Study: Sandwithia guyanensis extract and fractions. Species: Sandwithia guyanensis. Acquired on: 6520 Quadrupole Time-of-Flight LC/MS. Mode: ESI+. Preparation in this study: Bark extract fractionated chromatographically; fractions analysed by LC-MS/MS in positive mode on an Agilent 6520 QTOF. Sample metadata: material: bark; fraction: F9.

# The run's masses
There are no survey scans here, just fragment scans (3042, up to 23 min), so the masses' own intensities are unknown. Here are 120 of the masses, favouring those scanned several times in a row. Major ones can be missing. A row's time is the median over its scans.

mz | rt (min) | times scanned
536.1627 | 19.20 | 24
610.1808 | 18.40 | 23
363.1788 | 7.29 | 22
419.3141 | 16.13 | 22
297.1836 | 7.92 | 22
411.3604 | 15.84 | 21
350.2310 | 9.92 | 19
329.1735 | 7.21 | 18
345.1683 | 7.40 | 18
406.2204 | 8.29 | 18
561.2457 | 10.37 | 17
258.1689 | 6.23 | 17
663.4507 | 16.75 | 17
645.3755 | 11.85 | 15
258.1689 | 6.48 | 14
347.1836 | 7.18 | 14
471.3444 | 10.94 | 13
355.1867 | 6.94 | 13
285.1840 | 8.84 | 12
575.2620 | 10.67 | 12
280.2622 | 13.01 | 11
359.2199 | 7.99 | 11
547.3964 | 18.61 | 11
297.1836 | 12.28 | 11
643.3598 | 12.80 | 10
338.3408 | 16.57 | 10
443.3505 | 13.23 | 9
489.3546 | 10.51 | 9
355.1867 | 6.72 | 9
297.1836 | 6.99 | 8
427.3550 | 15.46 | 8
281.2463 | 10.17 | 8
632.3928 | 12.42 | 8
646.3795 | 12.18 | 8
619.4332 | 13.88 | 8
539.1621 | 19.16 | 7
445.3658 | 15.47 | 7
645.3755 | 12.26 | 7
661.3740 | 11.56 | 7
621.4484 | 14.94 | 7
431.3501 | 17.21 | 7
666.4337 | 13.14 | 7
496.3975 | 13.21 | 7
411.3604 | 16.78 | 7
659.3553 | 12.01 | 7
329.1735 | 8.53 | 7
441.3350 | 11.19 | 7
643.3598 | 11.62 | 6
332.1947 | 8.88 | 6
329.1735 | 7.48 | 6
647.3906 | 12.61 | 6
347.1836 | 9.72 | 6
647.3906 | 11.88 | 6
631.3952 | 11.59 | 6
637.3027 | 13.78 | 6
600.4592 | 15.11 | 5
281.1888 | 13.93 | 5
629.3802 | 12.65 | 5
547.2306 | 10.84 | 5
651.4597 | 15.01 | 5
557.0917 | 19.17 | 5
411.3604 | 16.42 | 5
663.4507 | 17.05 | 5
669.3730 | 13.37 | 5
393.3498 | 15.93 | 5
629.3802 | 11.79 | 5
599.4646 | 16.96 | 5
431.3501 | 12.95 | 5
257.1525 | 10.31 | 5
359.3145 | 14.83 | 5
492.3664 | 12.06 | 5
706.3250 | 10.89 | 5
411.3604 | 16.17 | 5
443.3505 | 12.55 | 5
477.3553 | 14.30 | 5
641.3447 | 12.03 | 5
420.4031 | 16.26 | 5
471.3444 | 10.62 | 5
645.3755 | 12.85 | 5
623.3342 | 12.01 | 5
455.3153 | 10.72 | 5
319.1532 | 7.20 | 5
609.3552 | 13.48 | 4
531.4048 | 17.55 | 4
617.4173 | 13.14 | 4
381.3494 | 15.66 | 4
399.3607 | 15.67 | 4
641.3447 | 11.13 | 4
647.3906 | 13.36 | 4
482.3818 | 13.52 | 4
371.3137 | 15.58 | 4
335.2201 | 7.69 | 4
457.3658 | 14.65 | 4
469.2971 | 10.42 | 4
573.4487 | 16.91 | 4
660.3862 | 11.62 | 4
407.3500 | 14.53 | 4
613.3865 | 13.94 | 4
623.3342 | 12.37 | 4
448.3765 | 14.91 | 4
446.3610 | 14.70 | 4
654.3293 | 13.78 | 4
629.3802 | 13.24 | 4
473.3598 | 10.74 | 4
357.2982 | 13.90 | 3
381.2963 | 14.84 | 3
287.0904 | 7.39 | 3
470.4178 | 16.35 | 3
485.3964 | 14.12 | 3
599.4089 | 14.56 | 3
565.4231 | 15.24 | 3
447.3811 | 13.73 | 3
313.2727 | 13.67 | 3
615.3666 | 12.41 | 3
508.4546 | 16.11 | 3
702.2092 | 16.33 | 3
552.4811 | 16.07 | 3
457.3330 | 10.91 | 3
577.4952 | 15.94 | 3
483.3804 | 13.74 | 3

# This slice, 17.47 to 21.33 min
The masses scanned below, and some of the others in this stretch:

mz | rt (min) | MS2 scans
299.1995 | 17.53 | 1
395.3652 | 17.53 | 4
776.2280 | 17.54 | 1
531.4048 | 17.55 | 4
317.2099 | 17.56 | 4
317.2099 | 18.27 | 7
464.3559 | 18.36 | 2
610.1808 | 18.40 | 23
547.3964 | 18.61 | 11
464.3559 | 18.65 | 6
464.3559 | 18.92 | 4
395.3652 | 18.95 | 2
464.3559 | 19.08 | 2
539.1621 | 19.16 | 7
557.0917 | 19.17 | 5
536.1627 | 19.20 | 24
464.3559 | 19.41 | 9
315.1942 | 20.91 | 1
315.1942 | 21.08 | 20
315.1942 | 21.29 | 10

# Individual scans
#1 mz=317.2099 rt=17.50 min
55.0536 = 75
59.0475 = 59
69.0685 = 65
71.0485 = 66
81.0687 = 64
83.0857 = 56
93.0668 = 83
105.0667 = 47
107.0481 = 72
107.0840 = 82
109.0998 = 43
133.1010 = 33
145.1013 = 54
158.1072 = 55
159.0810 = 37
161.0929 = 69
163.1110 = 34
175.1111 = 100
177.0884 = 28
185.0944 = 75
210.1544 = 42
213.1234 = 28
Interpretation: Likely formula C20H28O3 ([M+H]+, ion C20H29O3+).

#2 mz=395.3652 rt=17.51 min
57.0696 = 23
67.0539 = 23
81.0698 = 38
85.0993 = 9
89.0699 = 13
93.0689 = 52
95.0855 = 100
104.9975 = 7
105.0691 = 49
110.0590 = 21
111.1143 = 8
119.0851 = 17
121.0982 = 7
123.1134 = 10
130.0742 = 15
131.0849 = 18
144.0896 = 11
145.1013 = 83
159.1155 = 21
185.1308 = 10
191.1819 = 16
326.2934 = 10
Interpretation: Tentative composition C29H47+.
Peak assignments: m/z 57.0696 C4H9+ | m/z 67.0539 C5H7+ | m/z 81.0698 C6H9+ | m/z 93.0689 C7H9+ | m/z 95.0855 C7H11+ | m/z 105.0691 C8H9+ | m/z 119.0851 C9H11+ | m/z 131.0849 C10H11+ | m/z 145.1013 C11H13+

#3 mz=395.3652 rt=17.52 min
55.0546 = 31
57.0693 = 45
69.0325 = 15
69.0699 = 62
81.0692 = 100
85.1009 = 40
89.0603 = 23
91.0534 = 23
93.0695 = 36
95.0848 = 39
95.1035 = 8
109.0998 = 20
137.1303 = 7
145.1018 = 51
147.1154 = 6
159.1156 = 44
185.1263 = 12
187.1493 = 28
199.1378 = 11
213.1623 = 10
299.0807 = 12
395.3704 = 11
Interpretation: Tentative composition C29H47+.
Peak assignments: m/z 55.0546 C4H7+ | m/z 57.0693 C4H9+ | m/z 69.0699 C5H9+ | m/z 81.0692 C6H9+ | m/z 85.1009 C6H13+ | m/z 91.0534 C7H7+ | m/z 93.0695 C7H9+ | m/z 95.0848 C7H11+ | m/z 145.1018 C11H13+ | m/z 395.3704 C29H47+ (precursor)

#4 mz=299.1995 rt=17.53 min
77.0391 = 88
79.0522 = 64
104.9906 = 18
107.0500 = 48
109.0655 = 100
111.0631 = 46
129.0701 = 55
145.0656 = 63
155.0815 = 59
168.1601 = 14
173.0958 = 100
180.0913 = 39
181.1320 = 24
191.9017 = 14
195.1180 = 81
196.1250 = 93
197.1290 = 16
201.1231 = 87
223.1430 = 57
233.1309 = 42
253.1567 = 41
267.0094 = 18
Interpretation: Ion formula C20H27O2+; adduct and structure open.

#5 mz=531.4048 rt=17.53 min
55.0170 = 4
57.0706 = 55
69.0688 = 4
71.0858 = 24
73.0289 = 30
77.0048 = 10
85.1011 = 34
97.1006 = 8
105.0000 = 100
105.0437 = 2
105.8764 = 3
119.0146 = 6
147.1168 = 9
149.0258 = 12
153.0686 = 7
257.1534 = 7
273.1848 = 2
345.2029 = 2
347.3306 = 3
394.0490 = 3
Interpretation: Likely CCCCCCCCCCCCOC(=O)CCSCCC(=O)OCCCCCCC(O)CCCCC or a close isomer (C30H58O5S, [M+H]+). Likely class: Carboxylic acids and derivatives.
Peak assignments: m/z 57.0706 C4H9+ | m/z 71.0858 C5H11+ | m/z 73.0289 C3H5O2+ | m/z 77.0048 C2H5OS+ | m/z 85.1011 C6H13+ | m/z 97.1006 C7H13+ | m/z 105.0000 C3H5O2S+ | m/z 147.1168 C11H15+ | m/z 149.0258 C5H9O3S+

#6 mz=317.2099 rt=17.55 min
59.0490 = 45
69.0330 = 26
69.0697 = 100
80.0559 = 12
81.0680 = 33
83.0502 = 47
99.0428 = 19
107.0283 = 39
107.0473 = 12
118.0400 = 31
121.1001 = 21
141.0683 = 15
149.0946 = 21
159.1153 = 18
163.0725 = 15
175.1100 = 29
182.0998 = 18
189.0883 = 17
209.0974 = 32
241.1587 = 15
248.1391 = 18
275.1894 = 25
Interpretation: Ion formula C20H29O3+; adduct and structure open.

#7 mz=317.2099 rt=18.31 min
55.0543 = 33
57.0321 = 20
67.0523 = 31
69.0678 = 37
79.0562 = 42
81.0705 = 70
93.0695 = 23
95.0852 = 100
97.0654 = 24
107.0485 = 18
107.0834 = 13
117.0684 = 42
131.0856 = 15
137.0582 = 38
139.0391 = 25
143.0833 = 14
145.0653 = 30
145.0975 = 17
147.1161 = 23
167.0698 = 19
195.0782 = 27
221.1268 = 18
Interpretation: Ion formula C20H29O3+; adduct and structure open.
Peak assignments: m/z 55.0543 C4H7+ | m/z 81.0705 C6H9+ | m/z 93.0695 C7H9+ | m/z 95.0852 C7H11+ | m/z 97.0654 C6H9O+ | m/z 107.0485 C7H7O+ | m/z 131.0856 C10H11+ | m/z 139.0391 C7H7O3+ | m/z 145.0653 C10H9O+ | m/z 147.1161 C11H15+ | m/z 167.0698 C9H11O3+

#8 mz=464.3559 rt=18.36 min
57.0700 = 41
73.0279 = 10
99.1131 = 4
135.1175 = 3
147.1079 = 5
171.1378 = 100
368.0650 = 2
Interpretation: Tetraethylene glycol di(2-ethylhexanoate), CCCCC(CC)C(=O)OCCOCCOCCOCCOC(=O)C(CC)CCCC; C24H46O7, [M+NH4]+. No standard was run. Likely class: Fatty Acyls.
Peak assignments: m/z 57.0700 C4H9+ from *CCCC | m/z 73.0279 C3H5O2+ | m/z 171.1378 C10H19O2+ from *CCOC(=O)C(CC)CCCC
Structure candidates for C24H46O7 [M+NH4]+, most likely first: Tetraethylene glycol di(2-ethylhexanoate), CCCCC(CC)C(=O)OCCOCCOCCOCCOC(=O)C(CC)CCCC, p=0.91 | other, p=0.09

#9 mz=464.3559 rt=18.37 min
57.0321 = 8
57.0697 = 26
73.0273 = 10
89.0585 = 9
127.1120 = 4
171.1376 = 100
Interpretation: Tetraethylene glycol di(2-ethylhexanoate), CCCCC(CC)C(=O)OCCOCCOCCOCCOC(=O)C(CC)CCCC; C24H46O7, [M+NH4]+. No standard was run. Likely class: Fatty Acyls.
Peak assignments: m/z 57.0697 C4H9+ from *CCCC | m/z 127.1120 C8H15O+ from *C(=O)C(CC)CCCC | m/z 171.1376 C10H19O2+ from *CCOC(=O)C(CC)CCCC
Structure candidates for C24H46O7 [M+NH4]+, most likely first: Tetraethylene glycol di(2-ethylhexanoate), CCCCC(CC)C(=O)OCCOCCOCCOCCOC(=O)C(CC)CCCC, p=0.90 | other, p=0.10

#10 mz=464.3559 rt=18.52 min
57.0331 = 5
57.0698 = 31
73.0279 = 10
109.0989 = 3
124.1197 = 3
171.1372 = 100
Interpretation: Tetraethylene glycol di(2-ethylhexanoate), CCCCC(CC)C(=O)OCCOCCOCCOCCOC(=O)C(CC)CCCC; C24H46O7, [M+NH4]+. No standard was run.
Peak assignments: m/z 57.0331 C3H5O+ | m/z 57.0698 C4H9+ from *CCCC | m/z 73.0279 C3H5O2+ | m/z 171.1372 C10H19O2+ from *CCOC(=O)C(CC)CCCC
Structure candidates for C24H46O7 [M+NH4]+, most likely first: Tetraethylene glycol di(2-ethylhexanoate), CCCCC(CC)C(=O)OCCOCCOCCOCCOC(=O)C(CC)CCCC, p=0.91 | other, p=0.09

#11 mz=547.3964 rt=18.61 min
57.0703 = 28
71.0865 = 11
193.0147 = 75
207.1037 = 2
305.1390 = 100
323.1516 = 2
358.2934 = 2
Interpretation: [M+H]+ of Tris(2-ethylhexyl)trimellitate (C33H54O6); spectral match. CCCCC(CC)COC(=O)c1ccc(C(=O)OCC(CC)CCCC)c(C(=O)OCC(CC)CCCC)c1 Stereochemistry is not determined.
Peak assignments: m/z 57.0703 C4H9+ | m/z 71.0865 C5H11+ | m/z 305.1390 C17H21O5+

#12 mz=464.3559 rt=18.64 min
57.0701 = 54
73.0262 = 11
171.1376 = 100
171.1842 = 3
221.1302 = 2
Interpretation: Tetraethylene glycol di(2-ethylhexanoate), CCCCC(CC)C(=O)OCCOCCOCCOCCOC(=O)C(CC)CCCC; C24H46O7, [M+NH4]+. No standard was run. Likely class: Fatty Acyls.
Peak assignments: m/z 57.0701 C4H9+ from *CCCC | m/z 171.1376 C10H19O2+ from *CCOC(=O)C(CC)CCCC
Structure candidates for C24H46O7 [M+NH4]+, most likely first: Tetraethylene glycol di(2-ethylhexanoate), CCCCC(CC)C(=O)OCCOCCOCCOCCOC(=O)C(CC)CCCC, p=0.91 | other, p=0.09

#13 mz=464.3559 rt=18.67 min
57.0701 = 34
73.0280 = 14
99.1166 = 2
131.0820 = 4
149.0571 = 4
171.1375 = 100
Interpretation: Tetraethylene glycol di(2-ethylhexanoate), CCCCC(CC)C(=O)OCCOCCOCCOCCOC(=O)C(CC)CCCC; C24H46O7, [M+NH4]+. No standard was run. Likely class: Fatty Acyls.
Peak assignments: m/z 57.0701 C4H9+ from *CCCC | m/z 73.0280 C3H5O2+ | m/z 171.1375 C10H19O2+ from *CCOC(=O)C(CC)CCCC
Structure candidates for C24H46O7 [M+NH4]+, most likely first: Tetraethylene glycol di(2-ethylhexanoate), CCCCC(CC)C(=O)OCCOCCOCCOCCOC(=O)C(CC)CCCC, p=0.91 | other, p=0.09

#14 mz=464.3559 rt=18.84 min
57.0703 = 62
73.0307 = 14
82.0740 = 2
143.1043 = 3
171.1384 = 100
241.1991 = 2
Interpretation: Tetraethylene glycol di(2-ethylhexanoate), CCCCC(CC)C(=O)OCCOCCOCCOCCOC(=O)C(CC)CCCC; C24H46O7, [M+NH4]+. No standard was run. Likely class: Fatty Acyls.
Peak assignments: m/z 57.0703 C4H9+ from *CCCC | m/z 171.1384 C10H19O2+ from *CCOC(=O)C(CC)CCCC
Structure candidates for C24H46O7 [M+NH4]+, most likely first: Tetraethylene glycol di(2-ethylhexanoate), CCCCC(CC)C(=O)OCCOCCOCCOCCOC(=O)C(CC)CCCC, p=0.91 | other, p=0.09

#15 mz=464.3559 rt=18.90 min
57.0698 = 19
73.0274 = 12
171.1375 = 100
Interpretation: Tetraethylene glycol di(2-ethylhexanoate), CCCCC(CC)C(=O)OCCOCCOCCOCCOC(=O)C(CC)CCCC; C24H46O7, [M+NH4]+. No standard was run. Likely class: Fatty Acyls.
Peak assignments: m/z 57.0698 C4H9+ from *CCCC | m/z 171.1375 C10H19O2+ from *CCOC(=O)C(CC)CCCC
Structure candidates for C24H46O7 [M+NH4]+, most likely first: Tetraethylene glycol di(2-ethylhexanoate), CCCCC(CC)C(=O)OCCOCCOCCOCCOC(=O)C(CC)CCCC, p=0.91 | other, p=0.09

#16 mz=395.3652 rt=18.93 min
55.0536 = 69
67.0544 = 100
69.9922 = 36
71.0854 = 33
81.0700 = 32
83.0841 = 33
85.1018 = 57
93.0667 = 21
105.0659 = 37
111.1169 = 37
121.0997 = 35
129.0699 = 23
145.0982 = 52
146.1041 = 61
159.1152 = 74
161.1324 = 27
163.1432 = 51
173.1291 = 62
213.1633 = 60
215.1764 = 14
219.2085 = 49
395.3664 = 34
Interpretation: Ion formula C29H47+; adduct and structure open.

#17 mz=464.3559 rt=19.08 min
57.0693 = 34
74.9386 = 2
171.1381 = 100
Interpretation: Tetraethylene glycol di(2-ethylhexanoate), CCCCC(CC)C(=O)OCCOCCOCCOCCOC(=O)C(CC)CCCC; C24H46O7, [M+NH4]+. No standard was run.
Peak assignments: m/z 57.0693 C4H9+ from *CCCC | m/z 171.1381 C10H19O2+ from *CCOC(=O)C(CC)CCCC
Structure candidates for C24H46O7 [M+NH4]+, most likely first: Tetraethylene glycol di(2-ethylhexanoate), CCCCC(CC)C(=O)OCCOCCOCCOCCOC(=O)C(CC)CCCC, p=0.91 | other, p=0.09

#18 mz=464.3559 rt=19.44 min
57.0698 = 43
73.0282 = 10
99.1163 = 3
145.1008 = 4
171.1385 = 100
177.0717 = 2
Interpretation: Tetraethylene glycol di(2-ethylhexanoate), CCCCC(CC)C(=O)OCCOCCOCCOCCOC(=O)C(CC)CCCC; C24H46O7, [M+NH4]+. No standard was run. Likely class: Fatty Acyls.
Peak assignments: m/z 57.0698 C4H9+ from *CCCC | m/z 73.0282 C3H5O2+ | m/z 171.1385 C10H19O2+ from *CCOC(=O)C(CC)CCCC
Structure candidates for C24H46O7 [M+NH4]+, most likely first: Tetraethylene glycol di(2-ethylhexanoate), CCCCC(CC)C(=O)OCCOCCOCCOCCOC(=O)C(CC)CCCC, p=0.91 | other, p=0.09

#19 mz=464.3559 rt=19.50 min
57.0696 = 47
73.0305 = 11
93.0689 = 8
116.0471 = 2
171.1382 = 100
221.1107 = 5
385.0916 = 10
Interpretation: Tetraethylene glycol di(2-ethylhexanoate), CCCCC(CC)C(=O)OCCOCCOCCOCCOC(=O)C(CC)CCCC; C24H46O7, [M+NH4]+. No standard was run. Likely class: Fatty Acyls.
Peak assignments: m/z 57.0696 C4H9+ from *CCCC | m/z 93.0689 C7H9+ | m/z 171.1382 C10H19O2+ from *CCOC(=O)C(CC)CCCC
Structure candidates for C24H46O7 [M+NH4]+, most likely first: Tetraethylene glycol di(2-ethylhexanoate), CCCCC(CC)C(=O)OCCOCCOCCOCCOC(=O)C(CC)CCCC, p=0.90 | other, p=0.10

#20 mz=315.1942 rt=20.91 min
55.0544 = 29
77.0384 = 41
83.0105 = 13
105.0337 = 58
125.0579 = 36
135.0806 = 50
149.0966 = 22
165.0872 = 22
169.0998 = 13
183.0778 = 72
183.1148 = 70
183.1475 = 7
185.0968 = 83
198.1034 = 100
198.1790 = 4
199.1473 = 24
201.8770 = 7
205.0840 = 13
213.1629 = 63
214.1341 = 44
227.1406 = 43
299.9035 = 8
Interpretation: Ion formula C20H27O3+; adduct and structure open.
Peak assignments: m/z 55.0544 C4H7+ | m/z 77.0384 C6H5+ | m/z 105.0337 C7H5O+ | m/z 135.0806 C9H11O+ | m/z 149.0966 C10H13O+ | m/z 185.0968 C13H13O+ | m/z 198.1034 C14H14O+• | m/z 199.1473 C15H19+ | m/z 213.1629 C16H21+

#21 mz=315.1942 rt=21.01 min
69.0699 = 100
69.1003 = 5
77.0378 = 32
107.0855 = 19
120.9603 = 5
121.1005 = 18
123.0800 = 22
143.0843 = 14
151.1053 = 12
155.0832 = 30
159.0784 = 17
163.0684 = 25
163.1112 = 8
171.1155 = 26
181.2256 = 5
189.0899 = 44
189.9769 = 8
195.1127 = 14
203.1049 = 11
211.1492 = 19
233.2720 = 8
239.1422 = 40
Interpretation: Ion formula C20H27O3+; adduct and structure open.
Peak assignments: m/z 69.0699 C5H9+ | m/z 77.0378 C6H5+ | m/z 107.0855 C8H11+ | m/z 121.1005 C9H13+ | m/z 123.0800 C8H11O+ | m/z 163.1112 C11H15O+ | m/z 211.1492 C16H19+ | m/z 239.1422 C17H19O+ loss of C3H8O2
Structure candidates for C20H26O3 [M+H]+, most likely first: Jolkinolide A, CC1=C2C(=CC3C4(C)CCCC(C)(C)C4CCC34OC24)OC1=O, p=0.18 | other, p=0.82

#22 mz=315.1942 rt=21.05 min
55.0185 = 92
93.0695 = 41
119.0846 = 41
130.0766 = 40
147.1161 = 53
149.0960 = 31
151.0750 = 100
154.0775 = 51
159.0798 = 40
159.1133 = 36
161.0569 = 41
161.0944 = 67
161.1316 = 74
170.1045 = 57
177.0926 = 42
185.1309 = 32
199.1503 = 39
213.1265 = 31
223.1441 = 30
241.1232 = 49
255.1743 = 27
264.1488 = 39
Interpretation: Ion formula C20H27O3+; adduct and structure open.
Peak assignments: m/z 55.0185 C3H3O+ | m/z 93.0695 C7H9+ | m/z 119.0846 C9H11+ | m/z 147.1161 C11H15+ | m/z 149.0960 C10H13O+ | m/z 151.0750 C9H11O2+ | m/z 154.0775 C12H10+• | m/z 159.0798 C11H11O+ | m/z 161.1316 C12H17+ | m/z 213.1265 C15H17O+ | m/z 241.1232 C16H17O2+ loss of C4H10O | m/z 255.1743 C18H23O+ loss of C2H4O2

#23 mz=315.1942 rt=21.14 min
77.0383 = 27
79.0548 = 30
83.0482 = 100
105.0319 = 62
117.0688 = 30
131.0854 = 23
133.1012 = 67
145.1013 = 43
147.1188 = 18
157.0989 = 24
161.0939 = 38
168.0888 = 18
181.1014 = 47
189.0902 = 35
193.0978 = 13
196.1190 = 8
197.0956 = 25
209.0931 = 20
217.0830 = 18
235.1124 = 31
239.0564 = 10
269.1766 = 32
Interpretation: Ion formula C20H27O3+; adduct and structure open.
Peak assignments: m/z 77.0383 C6H5+ | m/z 79.0548 C6H7+ | m/z 83.0482 C5H7O+ | m/z 131.0854 C10H11+ | m/z 133.1012 C10H13+ | m/z 145.1013 C11H13+ | m/z 181.1014 C14H13+ | m/z 189.0902 C12H13O2+ | m/z 197.0956 C14H13O+ | m/z 235.1124 C17H15O+
Structure candidates for C20H26O3 [M+H]+, most likely first: CC12CCC3C(CCC4=CC(=O)CCC43C3CO3)C1CCC2=O, p=0.13 | other, p=0.87

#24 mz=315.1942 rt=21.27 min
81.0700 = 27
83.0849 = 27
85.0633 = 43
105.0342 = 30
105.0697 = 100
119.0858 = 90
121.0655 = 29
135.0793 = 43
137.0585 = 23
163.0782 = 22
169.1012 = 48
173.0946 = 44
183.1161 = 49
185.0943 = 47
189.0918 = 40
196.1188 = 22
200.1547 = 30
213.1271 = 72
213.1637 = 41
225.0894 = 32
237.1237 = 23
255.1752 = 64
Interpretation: Ion formula C20H27O3+; adduct and structure open.
Peak assignments: m/z 81.0700 C6H9+ | m/z 83.0849 C6H11+ | m/z 105.0342 C7H5O+ | m/z 105.0697 C8H9+ | m/z 119.0858 C9H11+ | m/z 121.0655 C8H9O+ | m/z 169.1012 C13H13+ | m/z 183.1161 C14H15+ | m/z 189.0918 C12H13O2+ | m/z 213.1271 C15H17O+ | m/z 213.1637 C16H21+ | m/z 255.1752 C18H23O+ loss of C2H4O2

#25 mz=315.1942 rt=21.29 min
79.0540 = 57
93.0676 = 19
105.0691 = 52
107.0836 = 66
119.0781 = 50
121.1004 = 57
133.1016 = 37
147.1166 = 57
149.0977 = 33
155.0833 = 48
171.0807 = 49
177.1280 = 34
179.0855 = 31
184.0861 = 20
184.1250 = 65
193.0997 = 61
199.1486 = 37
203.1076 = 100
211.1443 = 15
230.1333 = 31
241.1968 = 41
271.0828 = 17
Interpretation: Ion formula C20H27O3+; adduct and structure open.
Peak assignments: m/z 79.0540 C6H7+ | m/z 105.0691 C8H9+ | m/z 121.1004 C9H13+ | m/z 133.1016 C10H13+ | m/z 147.1166 C11H15+ | m/z 171.0807 C12H11O+ | m/z 177.1280 C12H17O+ | m/z 184.1250 C14H16+• | m/z 199.1486 C15H19+ | m/z 203.1076 C13H15O2+

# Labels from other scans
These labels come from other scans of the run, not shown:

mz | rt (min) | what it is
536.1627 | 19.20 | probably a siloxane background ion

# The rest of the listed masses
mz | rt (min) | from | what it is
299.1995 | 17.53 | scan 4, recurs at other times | probably C20H27O2+ (perhaps background, or a peak's tail)
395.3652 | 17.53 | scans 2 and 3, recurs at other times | tentatively C29H47+ (perhaps background, or a peak's tail)
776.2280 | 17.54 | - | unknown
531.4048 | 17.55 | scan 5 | likely CCCCCCCCCCCCOC(=O)CCSCCC(=O)OCCCCCCC(O)CCCCC or an isomer, C30H58O5S [M+H]+, usually a lab contaminant
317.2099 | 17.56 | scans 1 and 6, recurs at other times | probably C20H28O3 [M+H]+ (perhaps background, or a peak's tail)
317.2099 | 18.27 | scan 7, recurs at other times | C20H29O3+ (perhaps background, or a peak's tail)
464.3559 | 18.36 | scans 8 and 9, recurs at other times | Tetraethylene glycol di(2-ethylhexanoate), C24H46O7 [M+NH4]+, usually a lab contaminant (perhaps background, or a peak's tail)
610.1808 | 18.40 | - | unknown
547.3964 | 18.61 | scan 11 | putatively Tris(2-ethylhexyl)trimellitate or an isomer, C33H54O6 [M+H]+, usually a lab contaminant
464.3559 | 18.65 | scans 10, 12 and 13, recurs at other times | Tetraethylene glycol di(2-ethylhexanoate), C24H46O7 [M+NH4]+, usually a lab contaminant (perhaps background, or a peak's tail)
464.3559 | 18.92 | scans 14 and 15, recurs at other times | Tetraethylene glycol di(2-ethylhexanoate), C24H46O7 [M+NH4]+, usually a lab contaminant (perhaps background, or a peak's tail)
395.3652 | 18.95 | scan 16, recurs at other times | probably C29H47+ (perhaps background, or a peak's tail)
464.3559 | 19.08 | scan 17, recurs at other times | Tetraethylene glycol di(2-ethylhexanoate), C24H46O7 [M+NH4]+, usually a lab contaminant (perhaps background, or a peak's tail)
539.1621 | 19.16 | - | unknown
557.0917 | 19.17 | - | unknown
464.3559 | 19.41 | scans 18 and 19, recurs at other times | Tetraethylene glycol di(2-ethylhexanoate), C24H46O7 [M+NH4]+, usually a lab contaminant (perhaps background, or a peak's tail)
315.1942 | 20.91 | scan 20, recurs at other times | C20H27O3+ (perhaps background, or a peak's tail)
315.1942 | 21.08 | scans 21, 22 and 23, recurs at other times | C20H27O3+ (perhaps background, or a peak's tail)
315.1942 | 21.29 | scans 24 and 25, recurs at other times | C20H27O3+ (perhaps background, or a peak's tail)